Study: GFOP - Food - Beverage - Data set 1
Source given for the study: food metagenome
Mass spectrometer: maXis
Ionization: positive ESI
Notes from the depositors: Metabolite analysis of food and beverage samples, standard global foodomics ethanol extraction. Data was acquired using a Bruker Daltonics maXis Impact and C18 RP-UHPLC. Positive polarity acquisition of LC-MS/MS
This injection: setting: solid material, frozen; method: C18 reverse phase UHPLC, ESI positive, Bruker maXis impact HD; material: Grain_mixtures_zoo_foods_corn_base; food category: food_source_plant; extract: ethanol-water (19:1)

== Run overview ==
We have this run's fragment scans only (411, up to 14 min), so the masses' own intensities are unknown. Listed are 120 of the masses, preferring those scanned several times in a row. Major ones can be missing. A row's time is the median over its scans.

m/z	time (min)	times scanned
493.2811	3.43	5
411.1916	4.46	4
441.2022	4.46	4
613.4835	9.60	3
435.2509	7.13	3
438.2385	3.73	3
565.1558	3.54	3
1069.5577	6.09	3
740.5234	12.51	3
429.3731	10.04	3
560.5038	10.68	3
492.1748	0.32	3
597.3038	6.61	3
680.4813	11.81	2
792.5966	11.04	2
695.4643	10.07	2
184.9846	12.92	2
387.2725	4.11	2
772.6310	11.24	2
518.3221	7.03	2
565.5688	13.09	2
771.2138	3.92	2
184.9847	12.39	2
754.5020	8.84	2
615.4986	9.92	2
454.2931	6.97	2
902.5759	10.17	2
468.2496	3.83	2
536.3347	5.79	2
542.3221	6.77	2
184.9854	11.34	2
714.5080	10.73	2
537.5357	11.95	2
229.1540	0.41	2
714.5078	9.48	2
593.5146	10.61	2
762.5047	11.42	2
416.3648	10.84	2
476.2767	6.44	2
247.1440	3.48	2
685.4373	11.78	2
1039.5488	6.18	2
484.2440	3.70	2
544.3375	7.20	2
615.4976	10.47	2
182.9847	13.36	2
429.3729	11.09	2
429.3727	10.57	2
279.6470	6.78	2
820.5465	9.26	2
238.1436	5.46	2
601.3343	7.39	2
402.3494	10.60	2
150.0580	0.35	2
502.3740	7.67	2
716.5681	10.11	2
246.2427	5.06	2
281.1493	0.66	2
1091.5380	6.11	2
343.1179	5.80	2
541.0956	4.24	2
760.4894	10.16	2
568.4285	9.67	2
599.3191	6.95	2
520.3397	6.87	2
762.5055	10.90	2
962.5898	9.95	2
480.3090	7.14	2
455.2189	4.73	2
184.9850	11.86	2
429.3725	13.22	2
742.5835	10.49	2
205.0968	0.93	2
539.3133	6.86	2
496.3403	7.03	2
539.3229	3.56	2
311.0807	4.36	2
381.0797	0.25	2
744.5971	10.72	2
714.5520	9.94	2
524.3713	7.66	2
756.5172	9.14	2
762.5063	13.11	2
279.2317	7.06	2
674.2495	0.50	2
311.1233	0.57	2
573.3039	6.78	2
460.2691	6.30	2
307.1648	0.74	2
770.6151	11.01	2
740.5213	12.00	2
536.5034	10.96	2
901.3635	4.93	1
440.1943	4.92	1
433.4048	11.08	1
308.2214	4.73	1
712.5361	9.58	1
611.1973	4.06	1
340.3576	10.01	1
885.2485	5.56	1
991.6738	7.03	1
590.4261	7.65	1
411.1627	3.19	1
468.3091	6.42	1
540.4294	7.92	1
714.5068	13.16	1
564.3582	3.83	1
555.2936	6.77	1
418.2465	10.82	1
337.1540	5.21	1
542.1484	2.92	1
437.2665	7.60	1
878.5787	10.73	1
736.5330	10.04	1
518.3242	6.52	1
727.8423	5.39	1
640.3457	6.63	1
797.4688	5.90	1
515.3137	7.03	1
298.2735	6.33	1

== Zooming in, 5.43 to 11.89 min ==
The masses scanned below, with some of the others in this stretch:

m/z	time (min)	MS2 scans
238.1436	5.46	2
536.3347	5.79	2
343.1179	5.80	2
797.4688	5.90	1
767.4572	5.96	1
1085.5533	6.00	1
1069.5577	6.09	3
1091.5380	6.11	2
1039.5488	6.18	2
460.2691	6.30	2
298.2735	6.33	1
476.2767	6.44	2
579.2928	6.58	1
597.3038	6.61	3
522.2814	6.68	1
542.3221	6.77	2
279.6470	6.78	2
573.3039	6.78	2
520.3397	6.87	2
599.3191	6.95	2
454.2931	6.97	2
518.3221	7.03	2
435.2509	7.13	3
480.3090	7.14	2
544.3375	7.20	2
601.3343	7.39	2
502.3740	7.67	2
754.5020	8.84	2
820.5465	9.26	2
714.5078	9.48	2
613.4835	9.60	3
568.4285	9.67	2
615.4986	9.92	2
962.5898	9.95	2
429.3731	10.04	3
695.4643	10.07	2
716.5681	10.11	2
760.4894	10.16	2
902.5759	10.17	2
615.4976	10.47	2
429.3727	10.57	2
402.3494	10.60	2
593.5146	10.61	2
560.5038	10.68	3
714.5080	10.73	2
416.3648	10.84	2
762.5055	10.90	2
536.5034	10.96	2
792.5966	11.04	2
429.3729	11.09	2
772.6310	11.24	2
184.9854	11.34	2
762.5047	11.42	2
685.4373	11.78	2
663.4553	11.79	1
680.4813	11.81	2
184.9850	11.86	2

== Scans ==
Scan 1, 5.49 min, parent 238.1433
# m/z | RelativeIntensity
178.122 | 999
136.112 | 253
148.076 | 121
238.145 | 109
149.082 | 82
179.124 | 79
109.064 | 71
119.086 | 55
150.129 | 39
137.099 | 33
Ion C13H20NO3+, likely [M+H]+ of C13H19NO3; structure open. Estimated probability 0.86.
Peaks: 238.145 = C13H20NO3+ precursor; 178.122 = C11H16NO+ (C2H4O2 lost); 148.076 = C9H10NO+ (C4H10O2 lost); 136.112 = C9H14N+; 119.086 = C9H11+; 109.064 = C7H9O+

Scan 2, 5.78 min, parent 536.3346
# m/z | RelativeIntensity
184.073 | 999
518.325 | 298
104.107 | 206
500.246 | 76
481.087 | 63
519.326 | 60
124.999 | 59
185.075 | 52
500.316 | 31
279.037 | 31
Ion C26H51NO8P+, likely [M+H]+ of C26H50NO8P; structure open. Estimated probability 0.79. Likely class: Glycerophospholipids.
Peaks: 518.325 = C26H49NO7P+ (H2O lost); 184.073 = C5H15NO4P+; 104.107 = C5H14NO+

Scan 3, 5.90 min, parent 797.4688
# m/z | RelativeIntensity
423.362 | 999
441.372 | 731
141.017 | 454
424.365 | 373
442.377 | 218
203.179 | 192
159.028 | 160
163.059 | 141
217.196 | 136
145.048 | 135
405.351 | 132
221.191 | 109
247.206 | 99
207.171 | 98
Tentatively Soyasaponin III, CC1(C)CC(O)C2(C)CCC3(C)C(=CCC4C5(C)CCC(OC6OC(C(=O)O)C(O)C(O)C6OC6OC(CO)C(O)C(O)C6O)C(C)(CO)C5CCC43C)C2C1 or a related isomer (C42H68O14, [M+H]+). Estimated probability 0.69. Likely class: Prenol lipids.
Peaks: 441.372 = C30H49O2+; 423.362 = C30H47O+; 405.351 = C30H45+; 247.206 = C17H27O+; 217.196 = C16H25+; 203.179 = C15H23+; 163.059 = C6H11O5+; 159.028 = C6H7O5+; 141.017 = C6H5O4+

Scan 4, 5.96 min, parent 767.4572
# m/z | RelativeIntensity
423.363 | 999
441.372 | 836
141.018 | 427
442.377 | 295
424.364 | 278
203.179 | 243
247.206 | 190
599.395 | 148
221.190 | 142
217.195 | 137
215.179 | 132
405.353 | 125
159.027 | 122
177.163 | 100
Likely Soyasaponin IV, CC1(C)CC(O)C2(C)CCC3(C)C(=CCC4C5(C)CCC(OC6OC(C(=O)O)C(O)C(O)C6OC6OCC(O)C(O)C6O)C(C)(CO)C5CCC43C)C2C1 or a close isomer (C41H66O13, [M+H]+). Estimated probability 0.85.
Candidates for C41H66O13 [M+H]+, with the chance of each: Soyasaponin IV, CC1(C)CC(O)C2(C)CCC3(C)C(=CCC4C5(C)CCC(OC6OC(C(=O)O)C(O)C(O)C6OC6OCC(O)C(O)C6O)C(C)(CO)C5CCC43C)C2C1: 0.31; CC1(C)CC(O)C2(C)CCC3(C)C(=CCC4C5(C)CCC(OC6OC(C(=O)O)C(O)C(O)C6OC6OC(CO)C(O)C6O)C(C)(CO)C5CCC43C)C2C1: 0.05; none of these: 0.64
Peaks: 599.395 = C36H55O7+; 441.372 = C30H49O2+; 423.363 = C30H47O+; 247.206 = C17H27O+; 221.190 = C15H25O+; 217.195 = C16H25+; 215.179 = C16H23+; 203.179 = C15H23+; 177.163 = C13H21+; 159.027 = C6H7O5+; 141.018 = C6H5O4+

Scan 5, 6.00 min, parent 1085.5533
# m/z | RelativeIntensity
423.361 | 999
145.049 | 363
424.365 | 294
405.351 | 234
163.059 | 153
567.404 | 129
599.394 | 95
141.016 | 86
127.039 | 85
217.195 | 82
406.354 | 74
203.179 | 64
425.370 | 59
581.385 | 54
Likely CC1=C(O)C(=O)CC(OC2CC(C)(C)CC3C4=CCC5C6(C)CCC(OC7OC(C(=O)O)C(O)C(O)C7OC7OC(CO)C(O)C(O)C7OC7OC(CO)C(O)C(O)C7O)C(C)(CO)C6CCC5(C)C4(C)CCC23C)O1 or a close isomer (C54H84O22, [M+H]+). Estimated probability 0.70. Likely class: Prenol lipids.
Peaks: 599.394 = C36H55O7+; 423.361 = C30H47O+; 405.351 = C30H45+; 217.195 = C16H25+; 203.179 = C15H23+; 163.059 = C6H11O5+; 145.049 = C6H9O4+; 127.039 = C6H7O3+

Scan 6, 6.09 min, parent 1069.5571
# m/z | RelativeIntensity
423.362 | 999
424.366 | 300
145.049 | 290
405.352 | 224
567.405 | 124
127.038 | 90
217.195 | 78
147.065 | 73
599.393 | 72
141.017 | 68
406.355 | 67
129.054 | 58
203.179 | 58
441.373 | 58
Likely Soyasaponin bg, CC1=C(O)C(=O)CC(OC2CC(C)(C)CC3C4=CCC5C6(C)CCC(OC7OC(C(=O)O)C(O)C(O)C7OC7OC(CO)C(O)C(O)C7OC7OC(C)C(O)C(O)C7O)C(C)(CO)C6CCC5(C)C4(C)CCC23C)O1 or a close isomer (C54H84O21, [M+H]+). Estimated probability 0.72.
Peaks: 599.393 = C36H55O7+; 441.373 = C30H49O2+; 423.362 = C30H47O+; 405.352 = C30H45+; 217.195 = C16H25+; 203.179 = C15H23+; 147.065 = C6H11O4+; 145.049 = C6H9O4+; 141.017 = C6H5O4+; 129.054 = C6H9O3+; 127.038 = C6H7O3+

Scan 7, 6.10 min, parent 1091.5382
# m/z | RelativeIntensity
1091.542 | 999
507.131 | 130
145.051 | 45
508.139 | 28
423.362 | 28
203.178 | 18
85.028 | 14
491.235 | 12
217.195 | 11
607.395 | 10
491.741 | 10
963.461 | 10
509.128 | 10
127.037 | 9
Comes out with scan 6, and together they fit one molecule, C54H84O21, as [M+H]+ there and [M+Na]+ here. Likely Soyasaponin bg, CC1=C(O)C(=O)CC(OC2CC(C)(C)CC3C4=CCC5C6(C)CCC(OC7OC(C(=O)O)C(O)C(O)C7OC7OC(CO)C(O)C(O)C7OC7OC(C)C(O)C(O)C7O)C(C)(CO)C6CCC5(C)C4(C)CCC23C)O1 or a close isomer (C54H84O21, [M+Na]+). Estimated probability 0.75. Likely class: Prenol lipids. This scan alone may not settle the call.
Peaks: 1091.542 = C54H84NaO21+ precursor; 963.461 = C49H71O19+; 423.362 = C30H47O+; 217.195 = C16H25+; 203.178 = C15H23+; 127.037 = C4H8NaO3+; 85.028 = C4H5O2+

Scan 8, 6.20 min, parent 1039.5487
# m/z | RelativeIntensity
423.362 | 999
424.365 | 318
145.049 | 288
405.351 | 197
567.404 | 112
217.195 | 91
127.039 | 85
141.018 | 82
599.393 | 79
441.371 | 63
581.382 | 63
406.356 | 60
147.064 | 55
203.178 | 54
Likely 3-Rha(1-2)Ara(1-2)GluA-22-DDMP Soyasaponenol B (NMR), CC1=C(O)C(=O)CC(OC2CC(C)(C)CC3C4=CCC5C6(C)CCC(OC7OC(C(=O)O)C(O)C(O)C7OC7OCC(O)C(O)C7OC7OC(C)C(O)C(O)C7O)C(C)(CO)C6CCC5(C)C4(C)CCC23C)O1 or a close isomer (C53H82O20, [M+H]+). Estimated probability 0.80. Likely class: Organooxygen compounds.
Peaks: 599.393 = C36H55O7+; 581.382 = C36H53O6+; 441.371 = C30H49O2+; 423.362 = C30H47O+; 405.351 = C30H45+; 217.195 = C16H25+; 203.178 = C15H23+; 145.049 = C6H9O4+; 141.018 = C6H5O4+; 127.039 = C6H7O3+

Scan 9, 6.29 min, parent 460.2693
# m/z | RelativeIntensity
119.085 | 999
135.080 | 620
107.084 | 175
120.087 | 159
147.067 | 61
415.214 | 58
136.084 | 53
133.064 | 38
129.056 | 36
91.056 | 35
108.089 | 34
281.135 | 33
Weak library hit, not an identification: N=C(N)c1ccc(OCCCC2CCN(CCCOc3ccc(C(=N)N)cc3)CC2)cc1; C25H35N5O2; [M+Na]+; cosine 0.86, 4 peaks. By mass alone: 119.085 C9H11+, 107.084 C8H11+.

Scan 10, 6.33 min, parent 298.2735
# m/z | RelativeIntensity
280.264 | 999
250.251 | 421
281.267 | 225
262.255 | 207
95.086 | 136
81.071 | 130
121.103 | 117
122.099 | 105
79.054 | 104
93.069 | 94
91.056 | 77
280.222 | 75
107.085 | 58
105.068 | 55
Ranked ion formulas (unconfirmed): C18H36NO2+ 0.92. The first would be C18H35NO2 as [M+H]+. Assuming C18H36NO2+: assigned product ions: 280.264 C18H34NO+, 250.251 C17H32N+, 107.085 C8H11+, 95.086 C7H11+, 93.069 C7H9+, 81.071 C6H9+, 79.054 C6H7+.

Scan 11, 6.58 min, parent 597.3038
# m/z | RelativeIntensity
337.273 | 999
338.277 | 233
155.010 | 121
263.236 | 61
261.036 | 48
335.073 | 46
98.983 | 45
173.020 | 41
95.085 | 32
A weak lead: LPI 18:2, C27H49O12P, [M+H]+. Estimated probability 0.67.
Peaks: 337.273 = C21H37O3+; 335.073 = C9H20O11P+; 263.236 = C18H31O+; 261.036 = C6H14O9P+; 173.020 = C3H10O6P+; 155.010 = C3H8O5P+; 98.983 = H4O4P+

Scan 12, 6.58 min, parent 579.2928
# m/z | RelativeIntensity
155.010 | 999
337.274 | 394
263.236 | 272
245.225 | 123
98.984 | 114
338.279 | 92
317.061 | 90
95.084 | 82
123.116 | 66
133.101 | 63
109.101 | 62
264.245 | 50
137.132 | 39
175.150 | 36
Ion formula probably C27H48O11P+. Estimated probability 0.80.
Peaks: 337.274 = C21H37O3+; 317.061 = C9H18O10P+; 263.236 = C18H31O+; 245.225 = C18H29+; 155.010 = C3H8O5P+; 133.101 = C10H13+; 123.116 = C9H15+; 109.101 = C8H13+; 98.984 = H4O4P+

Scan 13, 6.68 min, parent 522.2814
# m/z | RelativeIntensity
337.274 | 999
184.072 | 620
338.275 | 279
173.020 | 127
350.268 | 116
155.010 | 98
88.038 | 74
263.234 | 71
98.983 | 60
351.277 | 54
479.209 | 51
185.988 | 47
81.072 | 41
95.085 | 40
A weak lead: LPS 18:2, C24H44NO9P, [M+H]+. Estimated probability 0.65.
Peaks: 350.268 = C21H36NO3+; 337.274 = C21H37O3+; 184.072 = C5H15NO4P+; 173.020 = C3H10O6P+; 155.010 = C3H8O5P+; 98.983 = H4O4P+; 88.038 = C3H6NO2+

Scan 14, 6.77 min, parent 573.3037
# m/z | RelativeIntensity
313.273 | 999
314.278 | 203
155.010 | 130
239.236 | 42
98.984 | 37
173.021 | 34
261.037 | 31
Probably LPI 16:0, C25H49O12P, as [M+H]+. Estimated probability 0.90.
Peaks: 313.273 = C19H37O3+; 239.236 = C16H31O+; 155.010 = C3H8O5P+

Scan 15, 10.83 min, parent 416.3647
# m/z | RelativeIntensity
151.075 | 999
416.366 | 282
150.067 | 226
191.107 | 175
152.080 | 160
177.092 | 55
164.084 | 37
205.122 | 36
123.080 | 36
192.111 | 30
Ranked ion formulas (unconfirmed): C24H51NO2P+ 0.09.

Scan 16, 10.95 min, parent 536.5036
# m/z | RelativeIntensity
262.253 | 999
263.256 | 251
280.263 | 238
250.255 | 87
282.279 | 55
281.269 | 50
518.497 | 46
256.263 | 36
A weak lead: Cer 34:2;O2, C34H65NO3, [M+H]+. Estimated probability 0.54.
Peaks: 282.279 = C18H36NO+; 280.263 = C18H34NO+; 262.253 = C18H32N+

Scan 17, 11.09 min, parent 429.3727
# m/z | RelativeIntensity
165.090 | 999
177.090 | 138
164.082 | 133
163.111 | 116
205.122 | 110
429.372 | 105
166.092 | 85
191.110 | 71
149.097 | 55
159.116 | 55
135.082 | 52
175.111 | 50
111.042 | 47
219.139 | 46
Ion C29H49O2+, likely [M+H]+ of C29H48O2; structure open. Estimated probability 0.73. Likely class: Prenol lipids.
Peaks: 429.372 = C29H49O2+ precursor; 219.139 = C14H19O2+; 205.122 = C13H17O2+; 177.090 = C11H13O2+; 175.111 = C12H15O+; 165.090 = C10H13O2+; 164.082 = C10H12O2+•; 163.111 = C11H15O+; 159.116 = C12H15+

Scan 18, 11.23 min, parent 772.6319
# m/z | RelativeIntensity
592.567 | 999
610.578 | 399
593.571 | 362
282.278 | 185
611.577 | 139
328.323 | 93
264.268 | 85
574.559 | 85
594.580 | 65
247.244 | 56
Ion C44H86NO9+, likely [M+H]+ of C44H85NO9; structure open. Estimated probability 0.99.
Peaks: 611.577 = C42H75O2+; 610.578 = C38H76NO4+; 594.580 = C38H76NO3+; 592.567 = C38H74NO3+; 282.278 = C18H36NO+; 264.268 = C18H34N+

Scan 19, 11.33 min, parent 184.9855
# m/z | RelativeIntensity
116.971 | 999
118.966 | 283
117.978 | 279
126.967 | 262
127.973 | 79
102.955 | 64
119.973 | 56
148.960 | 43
Reads as inorganic or metal-containing ion. Estimated probability 0.80.

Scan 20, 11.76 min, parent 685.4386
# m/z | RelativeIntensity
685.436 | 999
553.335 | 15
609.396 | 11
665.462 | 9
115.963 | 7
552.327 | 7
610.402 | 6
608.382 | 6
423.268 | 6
Ion formula probably C42H63NaO4P+. Another ion of the same compound would help confirm this.

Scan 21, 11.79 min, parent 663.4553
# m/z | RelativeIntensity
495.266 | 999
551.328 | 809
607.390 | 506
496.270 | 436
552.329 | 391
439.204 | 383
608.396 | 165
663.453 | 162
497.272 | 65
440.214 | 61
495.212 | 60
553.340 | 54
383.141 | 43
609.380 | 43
C42H63O4P, seen as [M+H]+. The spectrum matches Tris(2,4-di-tert-butylphenyl)phosphate, CC(C)(C)c1ccc(OP(=O)(Oc2ccc(C(C)(C)C)cc2C(C)(C)C)Oc2ccc(C(C)(C)C)cc2C(C)(C)C)c(C(C)(C)C)c1 (MSI level 2). (Organic acids and derivatives / Organic phosphoric acids and derivatives).
Peaks: 663.453 = C42H64O4P+ precursor; 607.390 = C38H56O4P+ (C4H8 lost); 553.340 = C34H50O4P+; 551.328 = C34H48O4P+; 495.266 = C30H40O4P+; 439.204 = C26H32O4P+; 383.141 = C22H24O4P+

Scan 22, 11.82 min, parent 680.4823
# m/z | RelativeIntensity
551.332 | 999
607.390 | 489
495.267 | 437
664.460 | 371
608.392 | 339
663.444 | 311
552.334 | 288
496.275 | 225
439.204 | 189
Appears at about the same time as scan 21, and the two masses fit one molecule, C42H63O4P, as [M+H]+ there and [M+NH4]+ here. So this ion is probably C42H67NO4P+.

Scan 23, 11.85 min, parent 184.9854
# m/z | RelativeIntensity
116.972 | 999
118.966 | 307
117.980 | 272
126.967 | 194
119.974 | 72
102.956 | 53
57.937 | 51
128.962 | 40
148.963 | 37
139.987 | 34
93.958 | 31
Reads as inorganic or metal-containing ion. Estimated probability 0.80.

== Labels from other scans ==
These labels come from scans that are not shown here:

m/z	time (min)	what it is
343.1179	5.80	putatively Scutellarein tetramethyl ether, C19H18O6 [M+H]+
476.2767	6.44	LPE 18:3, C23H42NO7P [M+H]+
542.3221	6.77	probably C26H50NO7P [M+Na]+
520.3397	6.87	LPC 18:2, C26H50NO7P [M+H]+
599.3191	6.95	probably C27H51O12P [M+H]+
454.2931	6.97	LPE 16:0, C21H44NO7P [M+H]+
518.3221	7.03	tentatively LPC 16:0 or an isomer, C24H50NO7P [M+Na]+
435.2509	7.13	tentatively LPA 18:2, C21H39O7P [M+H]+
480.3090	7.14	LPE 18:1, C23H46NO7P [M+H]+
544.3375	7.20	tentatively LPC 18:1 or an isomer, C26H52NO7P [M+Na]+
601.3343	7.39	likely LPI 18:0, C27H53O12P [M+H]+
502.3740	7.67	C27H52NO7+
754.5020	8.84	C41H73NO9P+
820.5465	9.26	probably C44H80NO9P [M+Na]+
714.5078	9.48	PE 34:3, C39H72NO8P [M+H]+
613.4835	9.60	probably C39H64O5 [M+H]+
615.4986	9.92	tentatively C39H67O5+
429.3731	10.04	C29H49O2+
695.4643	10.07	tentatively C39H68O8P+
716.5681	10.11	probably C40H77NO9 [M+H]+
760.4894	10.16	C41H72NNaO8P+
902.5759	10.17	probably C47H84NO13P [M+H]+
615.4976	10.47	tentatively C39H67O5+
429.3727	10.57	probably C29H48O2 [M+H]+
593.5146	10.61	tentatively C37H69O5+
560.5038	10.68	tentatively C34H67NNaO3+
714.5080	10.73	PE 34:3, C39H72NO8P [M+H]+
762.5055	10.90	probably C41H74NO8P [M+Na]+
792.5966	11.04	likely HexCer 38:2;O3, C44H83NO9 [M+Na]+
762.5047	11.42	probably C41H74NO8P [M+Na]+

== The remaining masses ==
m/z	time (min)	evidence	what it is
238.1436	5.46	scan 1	probably C13H19NO3 [M+H]+
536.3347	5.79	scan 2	probably C26H50NO8P [M+H]+
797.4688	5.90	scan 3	tentatively Soyasaponin III or an isomer, C42H68O14 [M+H]+
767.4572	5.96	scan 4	likely Soyasaponin IV or an isomer, C41H66O13 [M+H]+
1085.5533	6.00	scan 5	likely CC1=C(O)C(=O)CC(OC2CC(C)(C)CC3C4=CCC5C6(C)CCC(OC7OC(C(=O)O)C(O)C(O)C7OC7OC(CO)C(O)C(O)C7OC7OC(CO)C(O)C(O)C7O)C(C)(CO)C6CCC5(C)C4(C)CCC23C)O1 or an isomer, C54H84O22 [M+H]+
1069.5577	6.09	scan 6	likely Soyasaponin bg or an isomer, C54H84O21 [M+H]+
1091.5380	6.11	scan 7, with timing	probably [M+Na]+ of the molecule that gives 1069.5577 (likely Soyasaponin bg or an isomer)
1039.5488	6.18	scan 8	likely 3-Rha(1-2)Ara(1-2)GluA-22-DDMP Soyasaponenol B (NMR) or an isomer, C53H82O20 [M+H]+
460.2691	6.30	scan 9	unlabelled
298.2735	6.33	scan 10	unlabelled
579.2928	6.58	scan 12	tentatively C27H48O11P+
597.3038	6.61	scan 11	tentatively LPI 18:2, C27H49O12P [M+H]+
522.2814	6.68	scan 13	tentatively LPS 18:2, C24H44NO9P [M+H]+
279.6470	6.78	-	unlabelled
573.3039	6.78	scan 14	likely LPI 16:0, C25H49O12P [M+H]+
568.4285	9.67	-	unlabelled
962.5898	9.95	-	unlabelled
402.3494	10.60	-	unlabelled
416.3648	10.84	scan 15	unlabelled
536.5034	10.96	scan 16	tentatively Cer 34:2;O2, C34H65NO3 [M+H]+
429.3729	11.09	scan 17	probably C29H48O2 [M+H]+
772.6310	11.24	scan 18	probably C44H85NO9 [M+H]+
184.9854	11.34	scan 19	probably an inorganic or metal-containing ion
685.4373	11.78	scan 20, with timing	probably [M+Na]+ of the molecule that gives 663.4553 (putatively Tris(2,4-di-tert-butylphenyl)phosphate), usually a lab contaminant
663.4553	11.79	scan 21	putatively Tris(2,4-di-tert-butylphenyl)phosphate, C42H63O4P [M+H]+, usually a lab contaminant
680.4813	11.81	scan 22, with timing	probably [M+NH4]+ of the molecule that gives 663.4553 (putatively Tris(2,4-di-tert-butylphenyl)phosphate), usually a lab contaminant
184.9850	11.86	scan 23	probably an inorganic or metal-containing ion

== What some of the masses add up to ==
- At 6.09 min, 2 masses probably come from one molecule, likely Soyasaponin bg or an isomer (C54H84O21): 1069.5577 [M+H]+ and 1091.5380 [M+Na]+.
- At 11.79 min, 3 masses probably come from one molecule, putatively Tris(2,4-di-tert-butylphenyl)phosphate (C42H63O4P), usually a lab contaminant: 663.4553 [M+H]+, 685.4373 [M+Na]+ and 680.4813 [M+NH4]+.